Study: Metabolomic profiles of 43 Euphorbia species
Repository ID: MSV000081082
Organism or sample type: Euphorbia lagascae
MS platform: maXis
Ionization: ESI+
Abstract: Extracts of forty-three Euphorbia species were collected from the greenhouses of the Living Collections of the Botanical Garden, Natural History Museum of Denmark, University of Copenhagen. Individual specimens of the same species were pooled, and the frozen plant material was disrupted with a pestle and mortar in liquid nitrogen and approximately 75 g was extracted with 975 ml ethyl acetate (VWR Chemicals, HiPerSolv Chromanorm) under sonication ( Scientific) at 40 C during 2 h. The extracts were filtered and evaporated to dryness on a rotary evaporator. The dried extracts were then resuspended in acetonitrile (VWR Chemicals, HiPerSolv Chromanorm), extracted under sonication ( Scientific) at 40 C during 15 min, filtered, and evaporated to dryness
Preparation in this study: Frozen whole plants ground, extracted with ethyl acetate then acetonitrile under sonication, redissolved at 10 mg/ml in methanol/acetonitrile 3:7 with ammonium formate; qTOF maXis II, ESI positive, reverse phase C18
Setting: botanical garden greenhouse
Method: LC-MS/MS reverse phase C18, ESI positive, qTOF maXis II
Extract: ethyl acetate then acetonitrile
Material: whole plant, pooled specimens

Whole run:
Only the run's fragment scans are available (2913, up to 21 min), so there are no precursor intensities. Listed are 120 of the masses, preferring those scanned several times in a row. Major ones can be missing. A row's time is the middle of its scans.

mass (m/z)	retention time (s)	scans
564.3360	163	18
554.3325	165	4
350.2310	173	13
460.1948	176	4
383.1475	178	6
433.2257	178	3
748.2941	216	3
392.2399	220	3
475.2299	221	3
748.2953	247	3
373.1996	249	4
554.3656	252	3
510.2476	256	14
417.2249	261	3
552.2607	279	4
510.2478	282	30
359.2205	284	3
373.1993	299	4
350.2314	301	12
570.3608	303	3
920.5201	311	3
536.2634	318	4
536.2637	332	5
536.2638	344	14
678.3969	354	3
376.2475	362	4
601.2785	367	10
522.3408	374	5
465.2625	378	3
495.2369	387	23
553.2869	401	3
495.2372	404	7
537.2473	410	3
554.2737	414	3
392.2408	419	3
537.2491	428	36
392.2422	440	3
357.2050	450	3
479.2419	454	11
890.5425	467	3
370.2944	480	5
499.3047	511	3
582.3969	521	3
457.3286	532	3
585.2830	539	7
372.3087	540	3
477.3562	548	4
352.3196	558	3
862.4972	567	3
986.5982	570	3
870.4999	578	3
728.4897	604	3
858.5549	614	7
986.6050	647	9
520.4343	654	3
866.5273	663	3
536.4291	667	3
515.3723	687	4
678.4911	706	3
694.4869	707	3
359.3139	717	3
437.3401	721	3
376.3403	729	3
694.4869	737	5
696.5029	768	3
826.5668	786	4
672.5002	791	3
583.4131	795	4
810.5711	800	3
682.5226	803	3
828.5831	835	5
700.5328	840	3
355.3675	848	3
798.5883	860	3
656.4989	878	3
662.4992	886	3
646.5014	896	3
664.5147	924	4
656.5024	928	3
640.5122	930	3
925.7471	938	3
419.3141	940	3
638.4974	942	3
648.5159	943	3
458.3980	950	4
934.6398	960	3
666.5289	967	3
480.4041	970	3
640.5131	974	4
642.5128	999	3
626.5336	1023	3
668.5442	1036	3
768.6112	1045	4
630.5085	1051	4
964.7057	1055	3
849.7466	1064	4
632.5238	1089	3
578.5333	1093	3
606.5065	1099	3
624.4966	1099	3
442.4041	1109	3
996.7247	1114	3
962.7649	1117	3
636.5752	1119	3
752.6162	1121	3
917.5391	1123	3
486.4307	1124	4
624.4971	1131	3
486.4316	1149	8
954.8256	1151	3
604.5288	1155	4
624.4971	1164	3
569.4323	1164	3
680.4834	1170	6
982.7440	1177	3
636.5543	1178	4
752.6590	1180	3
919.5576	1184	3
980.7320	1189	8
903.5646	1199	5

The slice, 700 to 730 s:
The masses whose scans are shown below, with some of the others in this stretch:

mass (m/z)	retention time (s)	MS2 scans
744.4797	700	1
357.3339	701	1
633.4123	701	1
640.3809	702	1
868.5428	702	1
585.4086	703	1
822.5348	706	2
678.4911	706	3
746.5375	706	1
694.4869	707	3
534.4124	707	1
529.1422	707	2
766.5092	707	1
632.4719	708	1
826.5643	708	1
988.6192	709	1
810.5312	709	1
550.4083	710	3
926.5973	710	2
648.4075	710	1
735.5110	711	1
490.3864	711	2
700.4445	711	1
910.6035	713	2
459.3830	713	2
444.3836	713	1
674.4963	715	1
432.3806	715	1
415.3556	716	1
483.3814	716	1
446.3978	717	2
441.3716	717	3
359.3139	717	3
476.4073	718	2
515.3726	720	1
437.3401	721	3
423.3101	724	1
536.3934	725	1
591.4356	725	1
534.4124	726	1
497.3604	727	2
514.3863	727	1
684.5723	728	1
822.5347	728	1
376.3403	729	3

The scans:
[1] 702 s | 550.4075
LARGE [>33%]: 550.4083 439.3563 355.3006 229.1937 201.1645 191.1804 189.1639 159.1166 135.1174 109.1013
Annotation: Assigned product ions: 229.1937 C17H25+, 109.1013 C8H13+. Ion formula probably C32H56NO6+.

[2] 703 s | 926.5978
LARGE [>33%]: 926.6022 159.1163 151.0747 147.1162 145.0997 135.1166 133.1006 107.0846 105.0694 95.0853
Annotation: By mass alone: 159.1163 C12H15+, 151.0747 C9H11O2+, 145.0997 C11H13+, 107.0846 C8H11+, 105.0694 C8H9+.

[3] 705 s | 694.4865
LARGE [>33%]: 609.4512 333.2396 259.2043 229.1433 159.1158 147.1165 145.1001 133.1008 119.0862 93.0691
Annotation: By mass alone: 159.1158 C12H15+, 145.1001 C11H13+, 93.0691 C7H9+. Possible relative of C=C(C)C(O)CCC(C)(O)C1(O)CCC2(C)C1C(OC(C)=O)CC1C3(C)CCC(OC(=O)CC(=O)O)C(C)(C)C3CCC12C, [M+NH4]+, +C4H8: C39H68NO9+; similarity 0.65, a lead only.

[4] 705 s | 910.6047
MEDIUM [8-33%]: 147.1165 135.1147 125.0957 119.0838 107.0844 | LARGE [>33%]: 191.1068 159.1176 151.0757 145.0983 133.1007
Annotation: By mass alone: 125.0957 C8H13O+, 119.0838 C9H11+, 107.0844 C8H11+.

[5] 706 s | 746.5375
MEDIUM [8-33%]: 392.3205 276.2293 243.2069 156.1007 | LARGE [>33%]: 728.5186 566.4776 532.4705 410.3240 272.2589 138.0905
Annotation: A weak lead: HexCer 34:2;O5, C40H75NO11, [M+H]+. Estimated probability 0.54.

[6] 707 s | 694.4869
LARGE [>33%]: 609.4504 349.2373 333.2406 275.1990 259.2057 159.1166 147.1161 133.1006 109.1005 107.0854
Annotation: By mass alone: 109.1005 C8H13+, 107.0854 C8H11+.

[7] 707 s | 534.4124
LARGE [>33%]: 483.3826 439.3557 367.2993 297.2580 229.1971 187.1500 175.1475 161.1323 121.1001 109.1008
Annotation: Fragment formulas: 439.3557 C30H47O2+, 175.1475 C13H19+, 109.1008 C8H13+. Ion formula probably C32H56NO5+.

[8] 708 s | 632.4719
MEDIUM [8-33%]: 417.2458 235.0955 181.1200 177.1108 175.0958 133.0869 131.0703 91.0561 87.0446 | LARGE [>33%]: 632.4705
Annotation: No confident match or formula.

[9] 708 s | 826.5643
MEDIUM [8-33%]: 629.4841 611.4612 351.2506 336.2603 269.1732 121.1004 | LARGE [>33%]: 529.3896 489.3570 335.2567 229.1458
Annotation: Not annotated.

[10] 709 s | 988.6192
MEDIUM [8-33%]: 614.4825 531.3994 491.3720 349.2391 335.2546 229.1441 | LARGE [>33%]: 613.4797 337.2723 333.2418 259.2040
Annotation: No annotation.

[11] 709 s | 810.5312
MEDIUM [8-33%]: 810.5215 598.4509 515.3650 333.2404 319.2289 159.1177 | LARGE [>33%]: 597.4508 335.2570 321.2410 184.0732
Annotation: Unknown.

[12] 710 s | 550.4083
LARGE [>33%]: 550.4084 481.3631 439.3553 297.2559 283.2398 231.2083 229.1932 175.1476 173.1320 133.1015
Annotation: Fragments: 439.3553 C30H47O2+, 297.2559 C22H33+, 283.2398 C21H31+, 229.1932 C17H25+, 175.1476 C13H19+, 173.1320 C13H17+. Ion C32H56NO6+, likely [M+NH4]+ of C32H52O6; structure open. Estimated probability 0.82.

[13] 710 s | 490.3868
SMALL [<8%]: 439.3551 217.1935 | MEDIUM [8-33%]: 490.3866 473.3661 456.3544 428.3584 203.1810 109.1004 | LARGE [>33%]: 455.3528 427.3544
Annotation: Assigned product ions: 427.3544 C29H47O2+, 217.1935 C16H25+, 109.1004 C8H13+. Ion C30H52NO4+, likely [M+NH4]+ of C30H48O4; structure open.

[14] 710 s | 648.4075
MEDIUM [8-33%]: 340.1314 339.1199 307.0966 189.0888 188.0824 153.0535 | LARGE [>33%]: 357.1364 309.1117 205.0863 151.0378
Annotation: By mass alone: 153.0535 C8H9O3+.

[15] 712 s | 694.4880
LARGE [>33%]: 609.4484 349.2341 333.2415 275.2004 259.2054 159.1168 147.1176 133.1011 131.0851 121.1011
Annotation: By mass alone: 131.0851 C10H11+.

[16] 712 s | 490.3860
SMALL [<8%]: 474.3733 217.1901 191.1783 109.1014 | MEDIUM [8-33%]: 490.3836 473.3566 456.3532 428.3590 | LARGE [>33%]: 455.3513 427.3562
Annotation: Losses from the precursor: NH3 to 473.3566. Composition C30H52NO4+; not identified further. This scan alone may not settle the call.

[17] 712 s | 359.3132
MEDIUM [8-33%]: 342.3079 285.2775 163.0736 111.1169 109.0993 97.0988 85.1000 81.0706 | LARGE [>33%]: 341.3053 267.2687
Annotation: By mass alone: 85.1000 C6H13+.

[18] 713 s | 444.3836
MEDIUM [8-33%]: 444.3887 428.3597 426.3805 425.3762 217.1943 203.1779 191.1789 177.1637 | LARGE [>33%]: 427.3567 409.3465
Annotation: Losses from the precursor: NH3 to 427.3567, H2O + NH3 to 409.3465.

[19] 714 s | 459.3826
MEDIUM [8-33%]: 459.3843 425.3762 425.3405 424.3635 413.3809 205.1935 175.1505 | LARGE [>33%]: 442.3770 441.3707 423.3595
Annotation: Composition C30H51O3+; not identified further. Estimated probability 1.00.

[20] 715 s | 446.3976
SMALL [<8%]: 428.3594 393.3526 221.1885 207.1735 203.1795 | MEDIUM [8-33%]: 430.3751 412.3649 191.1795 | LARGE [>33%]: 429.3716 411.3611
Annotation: Composition C29H52NO2+; not identified further. Estimated probability 1.00.

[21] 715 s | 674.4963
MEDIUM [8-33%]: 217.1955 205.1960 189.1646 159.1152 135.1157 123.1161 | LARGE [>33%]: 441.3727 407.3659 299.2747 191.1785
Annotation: Assigned ions: 407.3659 C30H47+, 191.1785 C14H23+. Ion C40H68NO7+, likely [M+NH4]+ of C40H64O7; structure open. Estimated probability 0.94.

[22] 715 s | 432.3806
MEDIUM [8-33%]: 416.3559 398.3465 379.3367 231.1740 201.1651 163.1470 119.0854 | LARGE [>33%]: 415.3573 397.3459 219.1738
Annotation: By mass alone: 163.1470 C12H19+, 119.0854 C9H11+.

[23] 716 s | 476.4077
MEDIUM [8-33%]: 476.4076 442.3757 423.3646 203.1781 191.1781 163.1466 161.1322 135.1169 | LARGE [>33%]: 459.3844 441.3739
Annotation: Composition C30H54NO3+; not identified further. This scan alone may not settle the call.

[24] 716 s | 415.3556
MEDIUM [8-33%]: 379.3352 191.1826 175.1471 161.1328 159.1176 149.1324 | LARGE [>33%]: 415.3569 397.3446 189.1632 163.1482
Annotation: Losses from the precursor: H2O to 397.3446.

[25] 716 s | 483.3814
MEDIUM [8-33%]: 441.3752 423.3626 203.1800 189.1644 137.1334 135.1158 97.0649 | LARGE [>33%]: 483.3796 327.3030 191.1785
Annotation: Ion C32H51O3+, likely [M+H]+ of C32H50O3; structure open. Estimated probability 0.79.

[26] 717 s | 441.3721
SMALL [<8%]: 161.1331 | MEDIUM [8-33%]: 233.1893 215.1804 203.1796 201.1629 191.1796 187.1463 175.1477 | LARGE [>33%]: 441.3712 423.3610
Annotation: Losses from the precursor: H2O to 423.3610. [M+H]+ of C30H48O2; a weak lead is Soyaspongenol C, CC1(C)C=CC2(C)CCC3(C)C(=CCC4C5(C)CCC(O)C(C)(CO)C5CCC43C)C2C1 or something close to it. Estimated probability 0.56. Class: Prenol lipids.
Chance of each structure for C30H48O2 [M+H]+: Soyaspongenol C, CC1(C)C=CC2(C)CCC3(C)C(=CCC4C5(C)CCC(O)C(C)(CO)C5CCC43C)C2C1 (13%); CC1(C)CCC23CCC4(C)C(CCC5C6(C)CC(=O)CC(C)(C)C6CCC54C)C2C1OC3 (11%); allobetulone, CC1(C)CCC23CCC4(C)C(CCC5C6(C)CCC(=O)C(C)(C)C6CCC54C)C2C1OC3 (8%); other (68%)

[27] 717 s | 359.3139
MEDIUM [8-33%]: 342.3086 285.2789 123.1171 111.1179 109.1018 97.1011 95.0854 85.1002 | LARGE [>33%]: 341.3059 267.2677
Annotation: By mass alone: 97.1011 C7H13+, 95.0854 C7H11+, 85.1002 C6H13+.

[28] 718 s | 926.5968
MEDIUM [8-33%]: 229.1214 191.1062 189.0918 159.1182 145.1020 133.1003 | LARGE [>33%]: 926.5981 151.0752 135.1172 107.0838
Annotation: Not annotated.

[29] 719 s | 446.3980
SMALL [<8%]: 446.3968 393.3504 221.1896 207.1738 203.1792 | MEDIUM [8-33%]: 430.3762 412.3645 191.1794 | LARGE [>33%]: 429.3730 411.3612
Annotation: Ion formula probably C29H52NO2+. This ion alone may not settle the call.

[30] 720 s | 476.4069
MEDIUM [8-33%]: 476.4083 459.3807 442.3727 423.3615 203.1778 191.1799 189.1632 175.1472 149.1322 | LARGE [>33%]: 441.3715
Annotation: Fragment formulas: 459.3807 C30H51O3+, 441.3715 C30H49O2+, 203.1778 C15H23+, 189.1632 C14H21+, 175.1472 C13H19+. Ion C30H54NO3+, likely [M+NH4]+ of C30H50O3; structure open. Estimated probability 0.97.

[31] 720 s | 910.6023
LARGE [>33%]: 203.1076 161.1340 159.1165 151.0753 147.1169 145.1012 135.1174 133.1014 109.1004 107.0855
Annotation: By mass alone: 159.1165 C12H15+, 109.1004 C8H13+, 107.0855 C8H11+.

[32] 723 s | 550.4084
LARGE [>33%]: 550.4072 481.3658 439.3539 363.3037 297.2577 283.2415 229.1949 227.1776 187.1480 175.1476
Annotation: Ion formula probably C32H56NO6+. This ion alone may not settle the call.

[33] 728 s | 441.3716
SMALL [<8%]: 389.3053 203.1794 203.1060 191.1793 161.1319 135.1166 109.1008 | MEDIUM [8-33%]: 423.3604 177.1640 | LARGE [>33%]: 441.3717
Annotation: Losses from the precursor: H2O to 423.3604. Fragments: 423.3604 C30H47O+, 203.1060 C13H15O2+, 109.1008 C8H13+. Composition C30H49O2+; not identified further.

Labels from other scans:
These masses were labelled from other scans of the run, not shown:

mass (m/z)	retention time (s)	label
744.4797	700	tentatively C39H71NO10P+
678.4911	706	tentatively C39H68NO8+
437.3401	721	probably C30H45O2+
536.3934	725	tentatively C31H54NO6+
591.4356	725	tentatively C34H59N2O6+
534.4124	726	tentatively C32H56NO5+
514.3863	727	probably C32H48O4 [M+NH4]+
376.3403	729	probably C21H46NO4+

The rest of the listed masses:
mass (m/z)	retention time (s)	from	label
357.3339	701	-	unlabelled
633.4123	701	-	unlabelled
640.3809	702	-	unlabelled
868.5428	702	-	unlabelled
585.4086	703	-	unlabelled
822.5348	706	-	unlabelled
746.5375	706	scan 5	tentatively HexCer 34:2;O5, C40H75NO11 [M+H]+
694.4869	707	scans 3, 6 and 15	unlabelled
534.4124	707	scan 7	tentatively C32H56NO5+
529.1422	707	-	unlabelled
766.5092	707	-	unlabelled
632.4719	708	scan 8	unlabelled
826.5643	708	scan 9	unlabelled
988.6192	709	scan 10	unlabelled
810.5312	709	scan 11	unlabelled
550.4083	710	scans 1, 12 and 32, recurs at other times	probably C32H52O6 [M+NH4]+ (perhaps background, or a peak's tail)
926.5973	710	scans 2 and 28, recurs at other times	unlabelled (perhaps background, or a peak's tail)
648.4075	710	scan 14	unlabelled
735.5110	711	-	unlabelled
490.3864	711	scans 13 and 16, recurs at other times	probably C30H48O4 [M+NH4]+ (perhaps background, or a peak's tail)
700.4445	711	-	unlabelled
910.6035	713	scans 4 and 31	unlabelled
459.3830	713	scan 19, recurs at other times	C30H51O3+ (perhaps background, or a peak's tail)
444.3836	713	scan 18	unlabelled
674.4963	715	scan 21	probably C40H64O7 [M+NH4]+
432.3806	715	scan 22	unlabelled
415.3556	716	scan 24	unlabelled
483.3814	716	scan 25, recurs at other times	probably C32H50O3 [M+H]+ (perhaps background, or a peak's tail)
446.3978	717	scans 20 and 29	C29H52NO2+
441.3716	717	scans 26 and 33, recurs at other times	tentatively Soyaspongenol C or an isomer, C30H48O2 [M+H]+ (perhaps background, or a peak's tail)
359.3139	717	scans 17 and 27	unlabelled
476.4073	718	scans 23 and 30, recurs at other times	probably C30H50O3 [M+NH4]+ (perhaps background, or a peak's tail)
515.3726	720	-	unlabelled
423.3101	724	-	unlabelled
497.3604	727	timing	probably [M+H]+ of the molecule that gives 514.3863 (C32H48O4)
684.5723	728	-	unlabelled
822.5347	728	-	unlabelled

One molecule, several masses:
- At 727 s, 2 masses probably come from one molecule, C32H48O4: 514.3863 [M+NH4]+ and 497.3604 [M+H]+.